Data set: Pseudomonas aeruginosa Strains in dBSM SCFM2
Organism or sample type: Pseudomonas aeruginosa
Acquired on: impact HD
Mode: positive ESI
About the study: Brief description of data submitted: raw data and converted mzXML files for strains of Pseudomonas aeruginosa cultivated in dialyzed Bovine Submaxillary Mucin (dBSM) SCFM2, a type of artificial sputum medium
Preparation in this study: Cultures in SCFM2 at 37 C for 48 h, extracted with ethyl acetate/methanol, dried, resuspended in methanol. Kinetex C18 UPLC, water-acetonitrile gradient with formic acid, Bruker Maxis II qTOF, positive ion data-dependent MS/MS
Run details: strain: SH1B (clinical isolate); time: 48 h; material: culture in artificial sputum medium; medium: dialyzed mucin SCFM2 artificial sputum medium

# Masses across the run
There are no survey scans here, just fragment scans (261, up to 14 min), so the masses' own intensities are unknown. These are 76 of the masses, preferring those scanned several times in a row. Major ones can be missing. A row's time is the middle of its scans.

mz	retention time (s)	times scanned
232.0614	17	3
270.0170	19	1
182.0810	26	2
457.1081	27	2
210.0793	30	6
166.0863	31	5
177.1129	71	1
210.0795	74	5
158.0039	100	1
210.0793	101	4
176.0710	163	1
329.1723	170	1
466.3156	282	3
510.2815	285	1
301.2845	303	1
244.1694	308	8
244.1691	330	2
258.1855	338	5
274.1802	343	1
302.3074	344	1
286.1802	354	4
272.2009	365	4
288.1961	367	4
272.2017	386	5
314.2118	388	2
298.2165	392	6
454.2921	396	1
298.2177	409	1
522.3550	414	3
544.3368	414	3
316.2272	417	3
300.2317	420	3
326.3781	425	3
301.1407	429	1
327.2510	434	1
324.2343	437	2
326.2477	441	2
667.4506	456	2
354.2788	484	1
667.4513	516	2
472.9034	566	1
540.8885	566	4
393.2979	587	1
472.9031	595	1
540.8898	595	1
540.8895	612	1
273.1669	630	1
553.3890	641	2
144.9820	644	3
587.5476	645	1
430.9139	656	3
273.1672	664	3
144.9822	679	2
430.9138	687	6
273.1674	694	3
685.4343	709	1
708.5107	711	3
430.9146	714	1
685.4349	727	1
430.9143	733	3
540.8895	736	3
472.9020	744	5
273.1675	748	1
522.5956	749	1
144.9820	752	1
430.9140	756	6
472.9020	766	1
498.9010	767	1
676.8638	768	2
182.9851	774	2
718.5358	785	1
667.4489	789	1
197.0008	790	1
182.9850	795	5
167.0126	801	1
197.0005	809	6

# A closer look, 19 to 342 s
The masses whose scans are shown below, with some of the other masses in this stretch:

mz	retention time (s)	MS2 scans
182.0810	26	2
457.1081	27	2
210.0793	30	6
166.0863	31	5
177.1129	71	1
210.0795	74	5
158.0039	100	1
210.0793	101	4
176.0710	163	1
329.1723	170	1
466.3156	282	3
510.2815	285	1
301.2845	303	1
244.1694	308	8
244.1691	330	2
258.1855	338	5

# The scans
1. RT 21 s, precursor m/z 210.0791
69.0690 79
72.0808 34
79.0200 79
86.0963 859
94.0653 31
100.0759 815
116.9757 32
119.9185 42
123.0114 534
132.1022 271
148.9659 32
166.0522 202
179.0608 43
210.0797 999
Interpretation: Ion formula C7H16NO4S+; adduct and structure open. (p = 0.99). Class: Oxazinanes.
Peak assignments:
- m/z 69.0690 C5H9+
- m/z 86.0963 C5H12N+
- m/z 100.0759 C5H10NO+
- m/z 123.0114 C3H7O3S+ loss of C4H9NO
- m/z 132.1022 C6H14NO2+ loss of CH2O2S
- m/z 166.0522 C5H12NO3S+ loss of C2H4O
- m/z 210.0797 C7H16NO4S+ precursor

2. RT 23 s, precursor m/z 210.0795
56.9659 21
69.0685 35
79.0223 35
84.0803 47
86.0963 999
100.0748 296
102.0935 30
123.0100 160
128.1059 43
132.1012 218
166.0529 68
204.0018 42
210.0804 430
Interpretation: [M+H]+ of C7H15NO4S: 3[N-Morpholino]propane sulfonic acid, O=S(=O)(O)CCCN1CCOCC1, or an isomer much like it. (p = 0.92).
Peak assignments:
- m/z 84.0803 C5H10N+
- m/z 86.0963 C5H12N+
- m/z 100.0748 C5H10NO+
- m/z 123.0100 C3H7O3S+ loss of C4H9NO
- m/z 128.1059 C7H14NO+ loss of H2O3S
- m/z 132.1012 C6H14NO2+ loss of CH2O2S
- m/z 166.0529 C5H12NO3S+ loss of C2H4O
- m/z 210.0804 C7H16NO4S+ precursor
Chance of each structure for C7H15NO4S [M+H]+:
- 3[N-Morpholino]propane sulfonic acid, O=S(=O)(O)CCCN1CCOCC1 0.45
- something else 0.55

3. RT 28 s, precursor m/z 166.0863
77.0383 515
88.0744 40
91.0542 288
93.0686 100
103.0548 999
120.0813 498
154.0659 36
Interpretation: Putatively Phenylalanine (C9H11NO2, [M+H]+): NC(Cc1ccccc1)C(=O)O.
Peak assignments:
- m/z 77.0383 C6H5+ phenyl
- m/z 91.0542 C7H7+ benzyl/tropylium
- m/z 103.0548 C8H7+ loss of CH5NO2
- m/z 120.0813 C8H10N+ phenylalanine immonium

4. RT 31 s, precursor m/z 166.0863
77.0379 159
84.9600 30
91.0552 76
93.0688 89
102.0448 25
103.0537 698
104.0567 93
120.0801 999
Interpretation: Best structure, with high confidence: Phenylalanine, NC(Cc1ccccc1)C(=O)O (C9H11NO2, [M+H]+). (p = 0.93). Class: Carboxylic acids and derivatives.
Peak assignments:
- m/z 77.0379 C6H5+ phenyl
- m/z 93.0688 C7H9+ (piece *Cc1ccccc1)
- m/z 103.0537 C8H7+ loss of CH5NO2
- m/z 120.0801 C8H10N+ phenylalanine immonium
Chance of each structure for C9H11NO2 [M+H]+:
- Phenylalanine, NC(Cc1ccccc1)C(=O)O 0.93
- something else 0.07

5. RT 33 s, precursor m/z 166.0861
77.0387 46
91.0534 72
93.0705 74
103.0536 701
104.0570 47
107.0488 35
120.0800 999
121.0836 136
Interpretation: Level 2: Phenylalanine | C9H11NO2 | [M+H]+ | NC(Cc1ccccc1)C(=O)O.
Peak assignments:
- m/z 91.0534 C7H7+ benzyl/tropylium
- m/z 93.0705 C7H9+ (piece *Cc1ccccc1)
- m/z 103.0536 C8H7+ loss of CH5NO2
- m/z 107.0488 C7H7O+ loss of C2H5NO
- m/z 120.0800 C8H10N+ phenylalanine immonium

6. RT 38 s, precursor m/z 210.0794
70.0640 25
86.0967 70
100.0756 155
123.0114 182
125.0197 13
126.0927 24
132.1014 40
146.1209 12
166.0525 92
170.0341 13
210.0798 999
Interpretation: [M+H]+ of C7H15NO4S: 3[N-Morpholino]propane sulfonic acid, O=S(=O)(O)CCCN1CCOCC1, or an isomer much like it. (p = 0.95).
Peak assignments:
- m/z 70.0640 C4H8N+
- m/z 86.0967 C5H12N+
- m/z 100.0756 C5H10NO+
- m/z 123.0114 C3H7O3S+ loss of C4H9NO
- m/z 132.1014 C6H14NO2+ loss of CH2O2S
- m/z 166.0525 C5H12NO3S+ loss of C2H4O
- m/z 210.0798 C7H16NO4S+ precursor
Chance of each structure for C7H15NO4S [M+H]+:
- 3[N-Morpholino]propane sulfonic acid, O=S(=O)(O)CCCN1CCOCC1 0.46
- something else 0.54

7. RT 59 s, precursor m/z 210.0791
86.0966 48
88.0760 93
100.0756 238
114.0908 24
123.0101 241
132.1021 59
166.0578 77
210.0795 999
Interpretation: [M+H]+ of C7H15NO4S: 3[N-Morpholino]propane sulfonic acid, O=S(=O)(O)CCCN1CCOCC1, or an isomer much like it. (p = 0.95). Class: Oxazinanes.
Peak assignments:
- m/z 86.0966 C5H12N+
- m/z 88.0760 C4H10NO+
- m/z 100.0756 C5H10NO+
- m/z 114.0908 C6H12NO+ loss of CH4O3S
- m/z 123.0101 C3H7O3S+ loss of C4H9NO
- m/z 132.1021 C6H14NO2+ loss of CH2O2S
- m/z 210.0795 C7H16NO4S+ precursor
Chance of each structure for C7H15NO4S [M+H]+:
- 3[N-Morpholino]propane sulfonic acid, O=S(=O)(O)CCCN1CCOCC1 0.48
- something else 0.52

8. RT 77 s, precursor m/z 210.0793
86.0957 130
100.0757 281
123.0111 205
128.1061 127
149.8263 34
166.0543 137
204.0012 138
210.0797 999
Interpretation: [M+H]+ of C7H15NO4S; best candidate, uncertain: 3[N-Morpholino]propane sulfonic acid, O=S(=O)(O)CCCN1CCOCC1. (p = 0.57).
Peak assignments:
- m/z 86.0957 C5H12N+
- m/z 100.0757 C5H10NO+
- m/z 123.0111 C3H7O3S+ loss of C4H9NO
- m/z 128.1061 C7H14NO+ loss of H2O3S
- m/z 210.0797 C7H16NO4S+ precursor
Chance of each structure for C7H15NO4S [M+H]+:
- 3[N-Morpholino]propane sulfonic acid, O=S(=O)(O)CCCN1CCOCC1 0.57
- something else 0.43

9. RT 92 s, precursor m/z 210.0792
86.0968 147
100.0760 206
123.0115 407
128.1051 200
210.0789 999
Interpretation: Likely 3[N-Morpholino]propane sulfonic acid, O=S(=O)(O)CCCN1CCOCC1 (C7H15NO4S, [M+H]+). (p = 0.86).
Peak assignments:
- m/z 86.0968 C5H12N+
- m/z 100.0760 C5H10NO+ methylene-morpholinium
- m/z 123.0115 C3H7O3S+ loss of C4H9NO
- m/z 210.0789 C7H16NO4S+ precursor
Chance of each structure for C7H15NO4S [M+H]+:
- 3[N-Morpholino]propane sulfonic acid, O=S(=O)(O)CCCN1CCOCC1 0.86
- 3-(2-methylpropanoylamino)propane-1-sulfonic acid, CC(C)C(=O)NCCCS(=O)(=O)O 0.10
- something else 0.04

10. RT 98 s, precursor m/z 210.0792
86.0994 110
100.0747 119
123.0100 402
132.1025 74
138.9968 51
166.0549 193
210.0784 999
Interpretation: Likely 3[N-Morpholino]propane sulfonic acid, O=S(=O)(O)CCCN1CCOCC1 (C7H15NO4S, [M+H]+). A better scan would help confirm this. (p = 0.81).
Peak assignments:
- m/z 100.0747 C5H10NO+ methylene-morpholinium
- m/z 123.0100 C3H7O3S+ loss of C4H9NO
- m/z 132.1025 C6H14NO2+ loss of CH2O2S
- m/z 210.0784 C7H16NO4S+ precursor
Chance of each structure for C7H15NO4S [M+H]+:
- 3[N-Morpholino]propane sulfonic acid, O=S(=O)(O)CCCN1CCOCC1 0.81
- 3-(2-methylpropanoylamino)propane-1-sulfonic acid, CC(C)C(=O)NCCCS(=O)(=O)O 0.09
- something else 0.10

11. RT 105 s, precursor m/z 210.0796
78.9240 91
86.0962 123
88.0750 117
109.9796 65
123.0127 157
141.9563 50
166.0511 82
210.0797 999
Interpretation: [M+H]+ of C7H15NO4S; best candidate, uncertain: 3[N-Morpholino]propane sulfonic acid, O=S(=O)(O)CCCN1CCOCC1. (p = 0.62).
Peak assignments:
- m/z 86.0962 C5H12N+
- m/z 88.0750 C4H10NO+
- m/z 123.0127 C6H5NS+•
- m/z 210.0797 C7H16NO4S+ precursor
Chance of each structure for C7H15NO4S [M+H]+:
- 3[N-Morpholino]propane sulfonic acid, O=S(=O)(O)CCCN1CCOCC1 0.62
- something else 0.38

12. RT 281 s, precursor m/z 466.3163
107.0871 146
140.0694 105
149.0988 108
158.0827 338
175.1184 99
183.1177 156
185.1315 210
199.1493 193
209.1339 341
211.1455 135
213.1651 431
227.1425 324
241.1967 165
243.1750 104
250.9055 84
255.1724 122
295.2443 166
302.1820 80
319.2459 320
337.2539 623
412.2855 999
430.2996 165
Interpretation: Ion formula C26H44NO6+; adduct and structure open. A better scan would help confirm this.

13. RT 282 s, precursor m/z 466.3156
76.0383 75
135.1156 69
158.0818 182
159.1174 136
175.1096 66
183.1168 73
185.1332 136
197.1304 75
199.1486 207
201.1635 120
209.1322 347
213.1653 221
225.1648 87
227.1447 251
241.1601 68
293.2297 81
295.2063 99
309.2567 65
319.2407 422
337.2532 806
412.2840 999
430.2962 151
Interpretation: Likely glycocholic acid, CC(CCC(=O)NCC(=O)O)C1CCC2C3C(O)CC4CC(O)CCC4(C)C3CC(O)C12C (C26H43NO6, [M+H]+). (p = 0.70).
Peak assignments:
- m/z 76.0383 C2H6NO2+
- m/z 158.0818 C7H12NO3+ (piece *C(C)CCC(=O)NCC(=O)O)
- m/z 159.1174 C12H15+
- m/z 183.1168 C14H15+
- m/z 199.1486 C15H19+
- m/z 201.1635 C15H21+
- m/z 209.1322 C16H17+
- m/z 309.2567 C23H33+
- m/z 319.2407 C24H31+
- m/z 337.2532 C24H33O+
- m/z 412.2840 C26H38NO3+ loss of 3 H2O
- m/z 430.2962 C26H40NO4+ loss of 2 H2O
Chance of each structure for C26H43NO6 [M+H]+:
- glycocholic acid, CC(CCC(=O)NCC(=O)O)C1CCC2C3C(O)CC4CC(O)CCC4(C)C3CC(O)C12C 0.70
- CC(CCC(=O)NCC(=O)O)C1CCC2C3(O)CCC4CC(O)CCC4(C)C3CC(O)C12C 0.06
- something else 0.24

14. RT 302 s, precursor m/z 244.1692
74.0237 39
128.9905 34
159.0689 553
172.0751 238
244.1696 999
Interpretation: Ion formula C16H22NO+; adduct and structure open. A better scan would help confirm this.

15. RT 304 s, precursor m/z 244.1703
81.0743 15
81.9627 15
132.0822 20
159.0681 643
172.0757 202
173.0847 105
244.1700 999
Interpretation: Best structure, with high confidence: HHQ, CCCCCCCc1cc(=O)c2ccccc2[nH]1 (C16H21NO, [M+H]+). (p = 0.98). Class: Quinolines and derivatives.
Peak assignments:
- m/z 159.0681 C10H9NO+•
- m/z 172.0757 C11H10NO+ (piece *CCc1cc(=O)c2ccccc2[nH]1)
- m/z 244.1700 C16H22NO+ precursor
Chance of each structure for C16H21NO [M+H]+:
- HHQ, CCCCCCCc1cc(=O)c2ccccc2[nH]1 0.98
- something else 0.02

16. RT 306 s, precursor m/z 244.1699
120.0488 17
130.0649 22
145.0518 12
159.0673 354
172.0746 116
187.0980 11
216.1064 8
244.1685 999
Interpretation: Best structure, with high confidence: HHQ, CCCCCCCc1cc(=O)c2ccccc2[nH]1 (C16H21NO, [M+H]+). (p = 0.97).
Peak assignments:
- m/z 130.0649 C9H8N+
- m/z 159.0673 C10H9NO+•
- m/z 172.0746 C11H10NO+ (piece *CCc1cc(=O)c2ccccc2[nH]1)
- m/z 244.1685 C16H22NO+ precursor
Chance of each structure for C16H21NO [M+H]+:
- HHQ, CCCCCCCc1cc(=O)c2ccccc2[nH]1 0.97
- something else 0.03

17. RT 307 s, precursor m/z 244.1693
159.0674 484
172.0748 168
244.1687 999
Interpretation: Best structure, with high confidence: HHQ, CCCCCCCc1cc(=O)c2ccccc2[nH]1 (C16H21NO, [M+H]+). (p = 0.99).
Peak assignments:
- m/z 159.0674 C10H9NO+•
- m/z 172.0748 C11H10NO+ (piece *CCc1cc(=O)c2ccccc2[nH]1)
- m/z 244.1687 C16H22NO+ precursor
Chance of each structure for C16H21NO [M+H]+:
- HHQ, CCCCCCCc1cc(=O)c2ccccc2[nH]1 0.99
- something else 0.01

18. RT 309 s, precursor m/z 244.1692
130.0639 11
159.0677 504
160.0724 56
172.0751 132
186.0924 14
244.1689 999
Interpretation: Best structure, with high confidence: HHQ, CCCCCCCc1cc(=O)c2ccccc2[nH]1 (C16H21NO, [M+H]+). (p = 1.00).
Peak assignments:
- m/z 159.0677 C10H9NO+•
- m/z 172.0751 C11H10NO+ (piece *CCc1cc(=O)c2ccccc2[nH]1)
- m/z 244.1689 C16H22NO+ precursor
Chance of each structure for C16H21NO [M+H]+:
- HHQ, CCCCCCCc1cc(=O)c2ccccc2[nH]1 1.00
- something else 0.00

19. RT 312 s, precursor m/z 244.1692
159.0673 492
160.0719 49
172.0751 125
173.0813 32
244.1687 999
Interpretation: Best structure, with high confidence: HHQ, CCCCCCCc1cc(=O)c2ccccc2[nH]1 (C16H21NO, [M+H]+). (p = 1.00).
Peak assignments:
- m/z 159.0673 C10H9NO+•
- m/z 172.0751 C11H10NO+ (piece *CCc1cc(=O)c2ccccc2[nH]1)
- m/z 244.1687 C16H22NO+ precursor
Chance of each structure for C16H21NO [M+H]+:
- HHQ, CCCCCCCc1cc(=O)c2ccccc2[nH]1 1.00
- something else 0.00

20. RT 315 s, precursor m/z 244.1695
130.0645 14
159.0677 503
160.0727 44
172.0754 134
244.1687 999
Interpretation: [M+H]+ of HHQ (C16H21NO); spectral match. CCCCCCCc1cc(=O)c2ccccc2[nH]1.
Peak assignments:
- m/z 130.0645 C9H8N+
- m/z 159.0677 C10H9NO+•
- m/z 172.0754 C11H10NO+ (piece *CCc1cc(=O)c2ccccc2[nH]1)
- m/z 244.1687 C16H22NO+ precursor

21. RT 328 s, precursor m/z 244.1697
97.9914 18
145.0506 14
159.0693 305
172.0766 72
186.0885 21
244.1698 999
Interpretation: Ion formula C16H22NO+; adduct and structure open. A better scan would help confirm this.

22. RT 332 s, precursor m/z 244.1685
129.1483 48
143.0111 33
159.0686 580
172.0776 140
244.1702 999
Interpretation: Ion formula C16H22NO+; adduct and structure open. A better scan would help confirm this.

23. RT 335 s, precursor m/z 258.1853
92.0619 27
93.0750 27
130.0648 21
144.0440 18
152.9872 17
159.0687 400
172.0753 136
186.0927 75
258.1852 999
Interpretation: Tentative composition C17H24NO+. The call may need more than this one scan.

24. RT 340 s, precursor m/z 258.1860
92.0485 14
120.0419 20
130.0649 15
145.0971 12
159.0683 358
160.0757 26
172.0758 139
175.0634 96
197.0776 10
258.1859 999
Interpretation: [M+H]+ of C17H23NO; best candidate, uncertain: 2-n-octyl-4-hydroxyquinoline, CCCCCCCCc1cc(=O)c2ccccc2[nH]1. (p = 0.62). Class: Quinolines and derivatives.
Peak assignments:
- m/z 92.0485 C6H6N+
- m/z 130.0649 C9H8N+
- m/z 159.0683 C10H9NO+•
- m/z 160.0757 C10H10NO+ loss of C7H14
- m/z 172.0758 C11H10NO+ loss of C6H14
- m/z 258.1859 C17H24NO+ precursor
Chance of each structure for C17H23NO [M+H]+:
- 2-n-octyl-4-hydroxyquinoline, CCCCCCCCc1cc(=O)c2ccccc2[nH]1 0.62
- 2-(6-methylheptyl)-1H-quinolin-4-one, CC(C)CCCCCc1cc(=O)c2ccccc2[nH]1 0.05
- 2-(4-methylheptyl)-1H-quinolin-4-one, CCCC(C)CCCc1cc(=O)c2ccccc2[nH]1 0.04
- something else 0.29

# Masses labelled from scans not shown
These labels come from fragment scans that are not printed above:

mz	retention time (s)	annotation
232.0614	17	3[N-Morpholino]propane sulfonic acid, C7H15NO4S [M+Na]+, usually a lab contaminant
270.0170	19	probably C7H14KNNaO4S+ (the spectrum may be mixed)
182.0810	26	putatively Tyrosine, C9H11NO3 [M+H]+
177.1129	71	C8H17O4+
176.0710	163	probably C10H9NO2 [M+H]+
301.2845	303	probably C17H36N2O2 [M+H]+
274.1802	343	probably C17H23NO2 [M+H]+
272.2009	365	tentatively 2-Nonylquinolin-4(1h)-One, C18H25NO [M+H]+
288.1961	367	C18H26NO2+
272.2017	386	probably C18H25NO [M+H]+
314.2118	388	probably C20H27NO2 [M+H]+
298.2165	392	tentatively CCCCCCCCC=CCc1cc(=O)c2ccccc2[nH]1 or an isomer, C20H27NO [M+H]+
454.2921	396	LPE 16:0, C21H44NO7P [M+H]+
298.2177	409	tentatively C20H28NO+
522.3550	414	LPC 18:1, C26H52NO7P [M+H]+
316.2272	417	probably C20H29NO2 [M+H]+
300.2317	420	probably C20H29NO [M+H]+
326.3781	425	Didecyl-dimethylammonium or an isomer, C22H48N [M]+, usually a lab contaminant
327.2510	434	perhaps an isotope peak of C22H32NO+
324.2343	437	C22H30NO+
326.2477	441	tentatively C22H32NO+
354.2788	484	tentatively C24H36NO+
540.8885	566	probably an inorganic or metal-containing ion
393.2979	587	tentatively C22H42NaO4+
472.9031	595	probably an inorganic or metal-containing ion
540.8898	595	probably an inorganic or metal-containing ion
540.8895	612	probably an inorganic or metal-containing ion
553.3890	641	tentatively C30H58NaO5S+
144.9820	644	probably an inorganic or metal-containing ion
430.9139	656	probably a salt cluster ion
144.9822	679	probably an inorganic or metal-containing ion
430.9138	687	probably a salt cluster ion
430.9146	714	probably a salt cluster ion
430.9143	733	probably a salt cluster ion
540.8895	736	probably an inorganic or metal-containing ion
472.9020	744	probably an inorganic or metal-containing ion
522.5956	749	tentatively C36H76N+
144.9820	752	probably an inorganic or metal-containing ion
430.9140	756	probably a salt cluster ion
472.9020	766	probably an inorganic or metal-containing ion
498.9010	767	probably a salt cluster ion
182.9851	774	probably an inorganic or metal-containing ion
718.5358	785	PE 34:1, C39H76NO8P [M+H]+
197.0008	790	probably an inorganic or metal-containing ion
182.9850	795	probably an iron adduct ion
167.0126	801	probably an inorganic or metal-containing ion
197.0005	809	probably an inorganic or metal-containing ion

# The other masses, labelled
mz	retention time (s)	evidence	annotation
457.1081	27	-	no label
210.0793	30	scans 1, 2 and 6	3[N-Morpholino]propane sulfonic acid or an isomer, C7H15NO4S [M+H]+, usually a lab contaminant
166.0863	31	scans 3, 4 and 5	putatively Phenylalanine, C9H11NO2 [M+H]+
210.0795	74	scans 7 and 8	3[N-Morpholino]propane sulfonic acid or an isomer, C7H15NO4S [M+H]+, usually a lab contaminant
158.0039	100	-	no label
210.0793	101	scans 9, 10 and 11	likely 3[N-Morpholino]propane sulfonic acid, C7H15NO4S [M+H]+, usually a lab contaminant
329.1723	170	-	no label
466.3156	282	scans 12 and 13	likely glycocholic acid, C26H43NO6 [M+H]+
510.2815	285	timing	probably [M+2Na-H]+ of the molecule that gives 466.3156 (likely glycocholic acid)
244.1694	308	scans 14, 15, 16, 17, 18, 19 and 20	HHQ, C16H21NO [M+H]+
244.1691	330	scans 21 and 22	probably C16H22NO+
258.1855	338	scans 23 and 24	tentatively 2-n-octyl-4-hydroxyquinoline, C17H23NO [M+H]+
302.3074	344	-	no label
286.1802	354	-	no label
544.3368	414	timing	probably [M+Na]+ of the molecule that gives 522.3550 (LPC 18:1)
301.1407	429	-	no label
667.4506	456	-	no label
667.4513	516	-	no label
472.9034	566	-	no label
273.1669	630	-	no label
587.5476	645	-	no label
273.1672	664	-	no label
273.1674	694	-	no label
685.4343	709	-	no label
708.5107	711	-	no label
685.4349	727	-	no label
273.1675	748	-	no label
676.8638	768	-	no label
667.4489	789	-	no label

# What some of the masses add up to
- At 282 s, 2 masses probably come from one molecule, likely glycocholic acid (C26H43NO6): 466.3156 [M+H]+ and 510.2815 [M+2Na-H]+.
- At 414 s, 2 masses probably come from one molecule, LPC 18:1 (C26H52NO7P): 522.3550 [M+H]+ and 544.3368 [M+Na]+.